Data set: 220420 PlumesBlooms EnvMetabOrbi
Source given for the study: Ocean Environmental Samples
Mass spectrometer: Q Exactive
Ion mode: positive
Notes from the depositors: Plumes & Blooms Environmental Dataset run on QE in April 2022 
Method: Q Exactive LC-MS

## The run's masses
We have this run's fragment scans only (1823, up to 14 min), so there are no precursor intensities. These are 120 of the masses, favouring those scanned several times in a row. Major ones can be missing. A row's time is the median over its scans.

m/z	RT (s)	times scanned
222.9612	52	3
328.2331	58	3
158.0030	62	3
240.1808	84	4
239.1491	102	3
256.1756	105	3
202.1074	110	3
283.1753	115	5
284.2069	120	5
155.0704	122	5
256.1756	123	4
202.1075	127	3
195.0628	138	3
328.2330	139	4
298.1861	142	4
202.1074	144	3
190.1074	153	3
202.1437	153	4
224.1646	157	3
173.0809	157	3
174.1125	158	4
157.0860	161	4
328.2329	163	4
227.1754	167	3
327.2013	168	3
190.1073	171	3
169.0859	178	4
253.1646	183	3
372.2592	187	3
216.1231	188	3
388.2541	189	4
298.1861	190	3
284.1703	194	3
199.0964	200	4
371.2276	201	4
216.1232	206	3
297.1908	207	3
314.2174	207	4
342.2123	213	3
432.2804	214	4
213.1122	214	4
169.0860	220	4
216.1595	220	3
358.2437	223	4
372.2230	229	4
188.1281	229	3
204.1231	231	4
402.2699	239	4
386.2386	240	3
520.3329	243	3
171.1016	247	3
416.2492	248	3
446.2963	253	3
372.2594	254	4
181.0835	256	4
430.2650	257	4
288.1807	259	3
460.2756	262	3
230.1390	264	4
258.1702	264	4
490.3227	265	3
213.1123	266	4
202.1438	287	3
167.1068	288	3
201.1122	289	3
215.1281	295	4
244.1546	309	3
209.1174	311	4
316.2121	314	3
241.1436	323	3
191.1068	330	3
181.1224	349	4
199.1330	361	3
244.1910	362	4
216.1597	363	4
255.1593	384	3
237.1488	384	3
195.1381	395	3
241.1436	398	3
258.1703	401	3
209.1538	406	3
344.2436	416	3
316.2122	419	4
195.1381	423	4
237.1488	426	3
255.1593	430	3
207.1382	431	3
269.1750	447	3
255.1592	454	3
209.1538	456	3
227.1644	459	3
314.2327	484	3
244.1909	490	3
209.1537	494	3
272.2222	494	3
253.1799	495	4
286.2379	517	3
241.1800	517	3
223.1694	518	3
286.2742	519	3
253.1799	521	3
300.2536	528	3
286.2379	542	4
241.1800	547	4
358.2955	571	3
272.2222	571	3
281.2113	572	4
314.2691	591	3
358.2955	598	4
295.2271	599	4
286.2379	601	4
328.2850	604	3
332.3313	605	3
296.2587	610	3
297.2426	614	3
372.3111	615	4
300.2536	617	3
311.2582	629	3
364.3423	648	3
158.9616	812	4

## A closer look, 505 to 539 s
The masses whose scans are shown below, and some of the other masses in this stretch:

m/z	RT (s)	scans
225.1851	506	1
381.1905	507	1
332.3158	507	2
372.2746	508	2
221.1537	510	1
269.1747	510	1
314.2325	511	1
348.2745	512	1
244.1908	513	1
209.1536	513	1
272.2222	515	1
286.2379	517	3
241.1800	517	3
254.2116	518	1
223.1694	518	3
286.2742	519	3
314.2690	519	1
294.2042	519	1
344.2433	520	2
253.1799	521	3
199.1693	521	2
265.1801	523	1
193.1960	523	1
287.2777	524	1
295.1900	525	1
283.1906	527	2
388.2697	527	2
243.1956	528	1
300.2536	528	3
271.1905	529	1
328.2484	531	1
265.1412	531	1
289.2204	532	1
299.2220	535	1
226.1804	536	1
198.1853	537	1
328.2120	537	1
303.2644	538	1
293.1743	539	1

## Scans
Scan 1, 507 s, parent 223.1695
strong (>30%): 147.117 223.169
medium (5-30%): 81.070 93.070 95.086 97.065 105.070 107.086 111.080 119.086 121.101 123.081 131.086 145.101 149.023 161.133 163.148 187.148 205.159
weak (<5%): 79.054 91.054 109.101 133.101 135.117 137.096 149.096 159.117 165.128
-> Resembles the [M+H-H2O]+ spectrum of 5-hydroxyculmorin (CC1(C)C(O)CCC2(C)C3C(O)CC2(C)C(O)C31, m/z 237.1849); the precursor differs by -CH2. That gives C14H23O2+. The link is tentative.
Fragment ions: 79.054 = C6H7+ | 81.070 = C6H9+ | 91.054 = C7H7+ | 93.070 = C7H9+ | 95.086 = C7H11+ | 97.065 = C6H9O+ | 105.070 = C8H9+ | 107.086 = C8H11+ | 109.101 = C8H13+ | 111.080 = C7H11O+ | 119.086 = C9H11+ | 123.081 = C8H11O+ | 135.117 = C10H15+ | 137.096 = C9H13O+ | 145.101 = C11H13+ | 147.117 = C11H15+ | 149.096 = C10H13O+ | 159.117 = C12H15+ | 161.133 = C12H17+ | 163.148 = C12H19+ | 187.148 = C14H19+ | 205.159 = C14H21O+ | 223.169 = C14H23O2+ (precursor)

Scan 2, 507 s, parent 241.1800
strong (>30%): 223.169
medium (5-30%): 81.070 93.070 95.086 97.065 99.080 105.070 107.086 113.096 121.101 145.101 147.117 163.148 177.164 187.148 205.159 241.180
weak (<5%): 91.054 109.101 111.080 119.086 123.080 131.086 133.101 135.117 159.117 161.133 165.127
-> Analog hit: FA 18:2;O | [M+H]+ | delta -56.0626 | -C4H8. Likely C14H24O3, observed as [M+H]+. Reads as C4H8 fewer (shorter chain). Treat the relationship as a lead only.
Fragment ions: 81.070 = C6H9+ | 91.054 = C7H7+ | 93.070 = C7H9+ | 95.086 = C7H11+ | 97.065 = C6H9O+ | 99.080 = C6H11O+ | 105.070 = C8H9+ | 107.086 = C8H11+ | 109.101 = C8H13+ | 111.080 = C7H11O+ | 119.086 = C9H11+ | 123.080 = C8H11O+ | 131.086 = C10H11+ | 135.117 = C10H15+ | 145.101 = C11H13+ | 147.117 = C11H15+ | 159.117 = C12H15+ | 161.133 = C12H17+ | 163.148 = C12H19+ | 165.127 = C11H17O+ | 177.164 = C13H21+ | 187.148 = C14H19+ | 205.159 = C14H21O+ | 223.169 = C14H23O2+ | 241.180 = C14H25O3+ (precursor)

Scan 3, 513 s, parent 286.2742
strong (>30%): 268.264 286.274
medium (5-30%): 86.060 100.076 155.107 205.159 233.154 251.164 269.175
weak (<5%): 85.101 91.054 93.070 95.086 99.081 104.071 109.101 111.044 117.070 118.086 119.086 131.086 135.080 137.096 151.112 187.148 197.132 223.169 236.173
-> Likely formula C17H35NO2 ([M+H]+, ion C17H36NO2+).
Fragment ions: 86.060 = C4H8NO+ | 100.076 = C5H10NO+ | 151.112 = C10H15O+ | 155.107 = C9H15O2+ | 268.264 = C17H34NO+ | 286.274 = C17H36NO2+ (precursor)

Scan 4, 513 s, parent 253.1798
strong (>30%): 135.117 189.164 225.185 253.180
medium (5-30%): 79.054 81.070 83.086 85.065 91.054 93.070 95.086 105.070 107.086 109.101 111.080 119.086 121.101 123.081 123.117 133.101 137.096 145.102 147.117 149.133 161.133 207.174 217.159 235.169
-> Composition C15H25O3+; not identified further.
Fragment ions: 79.054 = C6H7+ | 81.070 = C6H9+ | 83.086 = C6H11+ | 85.065 = C5H9O+ | 91.054 = C7H7+ | 93.070 = C7H9+ | 95.086 = C7H11+ | 105.070 = C8H9+ | 107.086 = C8H11+ | 109.101 = C8H13+ | 111.080 = C7H11O+ | 119.086 = C9H11+ | 123.081 = C8H11O+ | 123.117 = C9H15+ | 135.117 = C10H15+ | 137.096 = C9H13O+ | 147.117 = C11H15+ | 149.133 = C11H17+ | 161.133 = C12H17+ | 189.164 = C14H21+ | 207.174 = C14H23O+ | 217.159 = C15H21O+ | 225.185 = C14H25O2+ | 235.169 = C15H23O2+ | 253.180 = C15H25O3+ (precursor)

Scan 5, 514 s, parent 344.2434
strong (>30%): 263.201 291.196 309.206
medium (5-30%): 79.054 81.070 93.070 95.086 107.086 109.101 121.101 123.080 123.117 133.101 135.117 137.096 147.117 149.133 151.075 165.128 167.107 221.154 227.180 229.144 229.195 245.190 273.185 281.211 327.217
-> Likely formula C18H30O5 ([M+NH4]+, ion C18H34NO5+).
Fragment ions: 79.054 = C6H7+ | 81.070 = C6H9+ | 93.070 = C7H9+ | 95.086 = C7H11+ | 107.086 = C8H11+ | 109.101 = C8H13+ | 123.080 = C8H11O+ | 123.117 = C9H15+ | 135.117 = C10H15+ | 137.096 = C9H13O+ | 147.117 = C11H15+ | 149.133 = C11H17+ | 151.075 = C9H11O2+ | 165.128 = C11H17O+ | 167.107 = C10H15O2+ | 227.180 = C17H23+ | 229.144 = C12H21O4+ | 229.195 = C17H25+ | 245.190 = C17H25O+ | 263.201 = C17H27O2+ | 273.185 = C18H25O2+ | 281.211 = C17H29O3+ | 291.196 = C18H27O3+ | 309.206 = C18H29O4+ | 327.217 = C18H31O5+

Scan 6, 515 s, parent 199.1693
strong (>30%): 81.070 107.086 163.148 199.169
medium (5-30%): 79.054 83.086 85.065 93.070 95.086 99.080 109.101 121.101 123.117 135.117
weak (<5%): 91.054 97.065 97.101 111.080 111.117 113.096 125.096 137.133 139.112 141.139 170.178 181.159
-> Composition C12H23O2+; not identified further.
Fragment ions: 79.054 = C6H7+ | 81.070 = C6H9+ | 83.086 = C6H11+ | 85.065 = C5H9O+ | 93.070 = C7H9+ | 95.086 = C7H11+ | 97.101 = C7H13+ | 99.080 = C6H11O+ | 107.086 = C8H11+ | 109.101 = C8H13+ | 123.117 = C9H15+ | 135.117 = C10H15+ | 137.133 = C10H17+ | 163.148 = C12H19+ | 199.169 = C12H23O2+ (precursor)

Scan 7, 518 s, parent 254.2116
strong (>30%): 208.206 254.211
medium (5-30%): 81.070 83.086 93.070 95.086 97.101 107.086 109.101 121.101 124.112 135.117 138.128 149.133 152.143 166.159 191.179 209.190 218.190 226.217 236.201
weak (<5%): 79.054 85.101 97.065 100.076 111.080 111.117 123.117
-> Composition C15H28NO2+; not identified further.
Fragment ions: 79.054 = C6H7+ | 81.070 = C6H9+ | 83.086 = C6H11+ | 85.101 = C6H13+ | 93.070 = C7H9+ | 95.086 = C7H11+ | 97.065 = C6H9O+ | 97.101 = C7H13+ | 100.076 = C5H10NO+ | 107.086 = C8H11+ | 109.101 = C8H13+ | 111.080 = C7H11O+ | 111.117 = C8H15+ | 123.117 = C9H15+ | 124.112 = C8H14N+ | 135.117 = C10H15+ | 138.128 = C9H16N+ | 149.133 = C11H17+ | 152.143 = C10H18N+ | 166.159 = C11H20N+ | 191.179 = C14H23+ | 208.206 = C14H26N+ | 209.190 = C14H25O+ | 218.190 = C15H24N+ | 226.217 = C14H28NO+ | 236.201 = C15H26NO+ | 254.211 = C15H28NO2+ (precursor)

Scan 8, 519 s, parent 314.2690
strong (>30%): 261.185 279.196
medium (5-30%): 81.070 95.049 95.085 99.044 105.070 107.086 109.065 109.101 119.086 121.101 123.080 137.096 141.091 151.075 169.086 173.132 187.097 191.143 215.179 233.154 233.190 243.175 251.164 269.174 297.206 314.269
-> Composition C18H36NO3+; not identified further. This ion alone may not settle the call. Some main peaks are unassigned, so the spectrum may be mixed.

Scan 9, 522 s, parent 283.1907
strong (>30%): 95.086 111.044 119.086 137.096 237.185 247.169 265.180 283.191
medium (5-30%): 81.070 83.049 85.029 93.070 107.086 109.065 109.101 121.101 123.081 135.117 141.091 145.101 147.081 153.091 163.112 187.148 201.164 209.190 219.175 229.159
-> Composition C16H27O4+; not identified further.
Fragment ions: 81.070 = C6H9+ | 83.049 = C5H7O+ | 85.029 = C4H5O2+ | 93.070 = C7H9+ | 95.086 = C7H11+ | 107.086 = C8H11+ | 109.065 = C7H9O+ | 109.101 = C8H13+ | 111.044 = C6H7O2+ | 119.086 = C9H11+ | 123.081 = C8H11O+ | 135.117 = C10H15+ | 137.096 = C9H13O+ | 141.091 = C8H13O2+ | 145.101 = C11H13+ | 147.081 = C10H11O+ | 153.091 = C9H13O2+ | 163.112 = C11H15O+ | 187.148 = C14H19+ | 201.164 = C15H21+ | 209.190 = C14H25O+ | 219.175 = C15H23O+ | 229.159 = C16H21O+ | 237.185 = C15H25O2+ | 247.169 = C16H23O2+ | 265.180 = C16H25O3+ | 283.191 = C16H27O4+ (precursor)

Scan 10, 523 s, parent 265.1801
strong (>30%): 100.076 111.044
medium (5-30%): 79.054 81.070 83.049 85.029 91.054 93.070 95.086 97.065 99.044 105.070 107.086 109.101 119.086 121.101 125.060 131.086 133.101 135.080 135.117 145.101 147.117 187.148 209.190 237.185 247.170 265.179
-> Composition C16H25O3+; not identified further.
Fragment ions: 79.054 = C6H7+ | 81.070 = C6H9+ | 83.049 = C5H7O+ | 85.029 = C4H5O2+ | 91.054 = C7H7+ | 93.070 = C7H9+ | 95.086 = C7H11+ | 97.065 = C6H9O+ | 99.044 = C5H7O2+ | 105.070 = C8H9+ | 107.086 = C8H11+ | 109.101 = C8H13+ | 111.044 = C6H7O2+ | 119.086 = C9H11+ | 125.060 = C7H9O2+ | 131.086 = C10H11+ | 135.080 = C9H11O+ | 135.117 = C10H15+ | 145.101 = C11H13+ | 147.117 = C11H15+ | 187.148 = C14H19+ | 209.190 = C14H25O+ | 237.185 = C15H25O2+ | 247.170 = C16H23O2+ | 265.179 = C16H25O3+ (precursor)

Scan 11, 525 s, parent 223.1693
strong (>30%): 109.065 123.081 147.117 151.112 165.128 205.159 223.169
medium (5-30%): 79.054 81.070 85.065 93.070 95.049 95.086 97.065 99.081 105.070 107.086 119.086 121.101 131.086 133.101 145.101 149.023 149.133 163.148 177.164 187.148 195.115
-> This mass peaks at the same time as that of scan 2, and the two masses fit one molecule, C14H24O3, as [M+H]+ there and [M+H-H2O]+ here. So this ion is probably C14H23O2+.
Fragment ions: 79.054 = C6H7+ | 81.070 = C6H9+ | 85.065 = C5H9O+ | 93.070 = C7H9+ | 95.049 = C6H7O+ | 95.086 = C7H11+ | 97.065 = C6H9O+ | 99.081 = C6H11O+ | 105.070 = C8H9+ | 107.086 = C8H11+ | 109.065 = C7H9O+ | 119.086 = C9H11+ | 123.081 = C8H11O+ | 145.101 = C11H13+ | 147.117 = C11H15+ | 149.133 = C11H17+ | 151.112 = C10H15O+ | 163.148 = C12H19+ | 165.128 = C11H17O+ | 177.164 = C13H21+ | 187.148 = C14H19+ | 205.159 = C14H21O+ | 223.169 = C14H23O2+ (precursor)

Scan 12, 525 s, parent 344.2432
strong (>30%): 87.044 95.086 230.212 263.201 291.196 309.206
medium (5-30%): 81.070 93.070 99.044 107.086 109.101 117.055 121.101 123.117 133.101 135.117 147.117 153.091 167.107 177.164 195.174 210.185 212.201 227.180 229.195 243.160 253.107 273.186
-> Composition C18H34NO5+; not identified further.
Fragment ions: 81.070 = C6H9+ | 87.044 = C4H7O2+ | 93.070 = C7H9+ | 95.086 = C7H11+ | 99.044 = C5H7O2+ | 107.086 = C8H11+ | 109.101 = C8H13+ | 117.055 = C5H9O3+ | 123.117 = C9H15+ | 135.117 = C10H15+ | 147.117 = C11H15+ | 153.091 = C9H13O2+ | 167.107 = C10H15O2+ | 177.164 = C13H21+ | 195.174 = C13H23O+ | 210.185 = C13H24NO+ | 212.201 = C13H26NO+ | 227.180 = C17H23+ | 229.195 = C17H25+ | 230.212 = C13H28NO2+ | 243.160 = C13H23O4+ | 263.201 = C17H27O2+ | 273.186 = C18H25O2+ | 291.196 = C18H27O3+ | 309.206 = C18H29O4+

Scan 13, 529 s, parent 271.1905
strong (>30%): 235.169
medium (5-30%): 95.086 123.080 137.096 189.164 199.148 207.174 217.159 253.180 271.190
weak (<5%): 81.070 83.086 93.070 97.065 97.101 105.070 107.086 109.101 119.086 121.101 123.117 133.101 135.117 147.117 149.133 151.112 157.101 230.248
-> Composition C15H27O4+; not identified further. Likely class: Fatty Acyls.
Fragment ions: 95.086 = C7H11+ | 109.101 = C8H13+ | 123.080 = C8H11O+ | 135.117 = C10H15+ | 137.096 = C9H13O+ | 151.112 = C10H15O+ | 189.164 = C14H21+ | 199.148 = C15H19+ | 207.174 = C14H23O+ | 217.159 = C15H21O+ | 235.169 = C15H23O2+ | 253.180 = C15H25O3+ | 271.190 = C15H27O4+ (precursor)

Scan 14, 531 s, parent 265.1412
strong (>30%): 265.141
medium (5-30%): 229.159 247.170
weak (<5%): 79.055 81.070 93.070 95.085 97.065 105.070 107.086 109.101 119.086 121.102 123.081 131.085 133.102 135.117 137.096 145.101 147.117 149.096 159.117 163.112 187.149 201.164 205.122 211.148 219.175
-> Composition C13H22NaO4+; not identified further. This ion alone may not settle the call.

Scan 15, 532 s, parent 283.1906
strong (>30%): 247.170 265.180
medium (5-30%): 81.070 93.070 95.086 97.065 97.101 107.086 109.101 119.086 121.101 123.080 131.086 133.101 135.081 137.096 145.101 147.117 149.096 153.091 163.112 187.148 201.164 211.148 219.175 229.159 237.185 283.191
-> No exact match. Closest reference: FA 18:2;O3 ([M+H-H2O]+ 311.2217), shifted by -28.0313 (-C2H4). That gives C16H27O4+. The formula is firmer than the structure.
Fragment ions: 81.070 = C6H9+ | 93.070 = C7H9+ | 95.086 = C7H11+ | 97.065 = C6H9O+ | 97.101 = C7H13+ | 107.086 = C8H11+ | 109.101 = C8H13+ | 119.086 = C9H11+ | 123.080 = C8H11O+ | 131.086 = C10H11+ | 135.081 = C9H11O+ | 137.096 = C9H13O+ | 145.101 = C11H13+ | 147.117 = C11H15+ | 149.096 = C10H13O+ | 163.112 = C11H15O+ | 201.164 = C15H21+ | 211.148 = C16H19+ | 229.159 = C16H21O+ | 247.170 = C16H23O2+ | 265.180 = C16H25O3+ | 283.191 = C16H27O4+ (precursor)

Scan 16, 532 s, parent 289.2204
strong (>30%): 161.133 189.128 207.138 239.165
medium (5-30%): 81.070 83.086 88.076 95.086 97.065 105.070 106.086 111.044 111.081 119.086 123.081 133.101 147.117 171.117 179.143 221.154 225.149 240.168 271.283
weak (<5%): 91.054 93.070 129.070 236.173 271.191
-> Low-mass fragments fit 106.086 C4H12NO2+, 88.076 C4H10NO+, 83.086 C6H11+, 81.070 C6H9+.

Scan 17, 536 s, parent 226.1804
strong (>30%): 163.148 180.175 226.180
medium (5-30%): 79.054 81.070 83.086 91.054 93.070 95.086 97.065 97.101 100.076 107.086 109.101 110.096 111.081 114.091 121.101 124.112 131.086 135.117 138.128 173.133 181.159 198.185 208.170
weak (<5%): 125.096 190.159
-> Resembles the [M+H-H2O]+ spectrum of Brassylic acid (O=C(O)CCCCCCCCCCCC(=O)O, m/z 227.1642); the precursor differs by +HN -O. Ion formula C13H24NO2+. Suggests O replaced by NH (such as acid to amide). The scaffold is a hypothesis.
Fragment ions: 79.054 = C6H7+ | 81.070 = C6H9+ | 83.086 = C6H11+ | 91.054 = C7H7+ | 93.070 = C7H9+ | 95.086 = C7H11+ | 97.065 = C6H9O+ | 97.101 = C7H13+ | 100.076 = C5H10NO+ | 107.086 = C8H11+ | 109.101 = C8H13+ | 110.096 = C7H12N+ | 111.081 = C7H11O+ | 114.091 = C6H12NO+ | 124.112 = C8H14N+ | 125.096 = C8H13O+ | 131.086 = C10H11+ | 135.117 = C10H15+ | 138.128 = C9H16N+ | 163.148 = C12H19+ | 173.133 = C13H17+ | 180.175 = C12H22N+ | 181.159 = C12H21O+ | 190.159 = C13H20N+ | 208.170 = C13H22NO+ | 226.180 = C13H24NO2+ (precursor)

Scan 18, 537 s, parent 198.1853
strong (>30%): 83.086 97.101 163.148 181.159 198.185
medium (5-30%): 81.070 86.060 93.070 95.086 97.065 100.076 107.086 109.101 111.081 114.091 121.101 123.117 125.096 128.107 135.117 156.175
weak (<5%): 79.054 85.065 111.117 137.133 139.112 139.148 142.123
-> Level 3: related to the [M+H-H2O]+ ion of 3-hydroxylauric acid, CCCCCCCCCC(O)CC(=O)O, with +HN -O (-0.9840 Da). That gives C12H24NO+. Reads as O replaced by NH (such as acid to amide).
Fragment ions: 79.054 = C6H7+ | 81.070 = C6H9+ | 83.086 = C6H11+ | 85.065 = C5H9O+ | 86.060 = C4H8NO+ | 93.070 = C7H9+ | 95.086 = C7H11+ | 97.065 = C6H9O+ | 97.101 = C7H13+ | 100.076 = C5H10NO+ | 107.086 = C8H11+ | 109.101 = C8H13+ | 111.081 = C7H11O+ | 111.117 = C8H15+ | 114.091 = C6H12NO+ | 123.117 = C9H15+ | 125.096 = C8H13O+ | 128.107 = C7H14NO+ | 135.117 = C10H15+ | 137.133 = C10H17+ | 139.112 = C9H15O+ | 139.148 = C10H19+ | 142.123 = C8H16NO+ | 163.148 = C12H19+ | 181.159 = C12H21O+ | 198.185 = C12H24NO+ (precursor)

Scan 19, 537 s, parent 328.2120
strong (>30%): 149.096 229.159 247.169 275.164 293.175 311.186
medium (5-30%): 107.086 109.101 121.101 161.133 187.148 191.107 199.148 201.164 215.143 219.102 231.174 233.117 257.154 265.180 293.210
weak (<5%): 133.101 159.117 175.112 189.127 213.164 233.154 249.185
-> Likely formula C17H26O5 ([M+NH4]+, ion C17H30NO5+).
Fragment ions: 107.086 = C8H11+ | 109.101 = C8H13+ | 149.096 = C10H13O+ | 159.117 = C12H15+ | 161.133 = C12H17+ | 175.112 = C12H15O+ | 187.148 = C14H19+ | 199.148 = C15H19+ | 201.164 = C15H21+ | 213.164 = C16H21+ | 215.143 = C15H19O+ | 229.159 = C16H21O+ | 231.174 = C16H23O+ | 233.117 = C14H17O3+ | 233.154 = C15H21O2+ | 247.169 = C16H23O2+ | 249.185 = C16H25O2+ | 257.154 = C17H21O2+ | 265.180 = C16H25O3+ | 275.164 = C17H23O3+ | 293.175 = C17H25O4+ | 311.186 = C17H27O5+

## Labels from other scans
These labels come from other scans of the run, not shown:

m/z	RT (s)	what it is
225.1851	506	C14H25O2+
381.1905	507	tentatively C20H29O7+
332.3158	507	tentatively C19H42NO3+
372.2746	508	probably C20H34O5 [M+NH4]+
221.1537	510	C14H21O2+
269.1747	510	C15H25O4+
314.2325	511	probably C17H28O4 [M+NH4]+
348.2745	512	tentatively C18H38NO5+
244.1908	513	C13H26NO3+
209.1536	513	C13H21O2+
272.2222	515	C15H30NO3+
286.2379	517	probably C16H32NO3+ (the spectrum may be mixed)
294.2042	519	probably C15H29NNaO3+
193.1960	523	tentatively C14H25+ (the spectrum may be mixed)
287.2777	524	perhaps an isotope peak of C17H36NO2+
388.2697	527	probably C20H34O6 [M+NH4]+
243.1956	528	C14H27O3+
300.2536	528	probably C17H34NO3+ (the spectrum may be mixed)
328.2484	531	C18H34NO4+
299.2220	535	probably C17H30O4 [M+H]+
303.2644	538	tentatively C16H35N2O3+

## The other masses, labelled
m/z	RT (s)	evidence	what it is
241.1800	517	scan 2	probably C14H24O3 [M+H]+
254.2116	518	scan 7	C15H28NO2+
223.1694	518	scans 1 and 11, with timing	probably [M+H-H2O]+ of the molecule that gives 241.1800 (C14H24O3)
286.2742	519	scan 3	probably C17H35NO2 [M+H]+
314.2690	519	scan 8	probably C18H36NO3+ (the spectrum may be mixed)
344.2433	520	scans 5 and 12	probably C18H30O5 [M+NH4]+
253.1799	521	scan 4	C15H25O3+
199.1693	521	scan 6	C12H23O2+
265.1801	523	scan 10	C16H25O3+
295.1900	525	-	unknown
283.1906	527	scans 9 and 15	C16H27O4+
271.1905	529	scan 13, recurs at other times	C15H27O4+ (perhaps background, or a peak's tail)
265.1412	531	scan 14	probably C13H22NaO4+
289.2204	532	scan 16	unknown
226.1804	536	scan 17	C13H24NO2+
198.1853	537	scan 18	C12H24NO+
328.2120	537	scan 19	probably C17H26O5 [M+NH4]+
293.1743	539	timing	probably [M+H-H2O]+ of the molecule that gives 328.2120 (C17H26O5)

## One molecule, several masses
- At 517 s, 2 masses probably come from one molecule, C14H24O3: 241.1800 [M+H]+ and 223.1694 [M+H-H2O]+.
- At 537 s, 2 masses probably come from one molecule, C17H26O5: 328.2120 [M+NH4]+ and 293.1743 [M+H-H2O]+.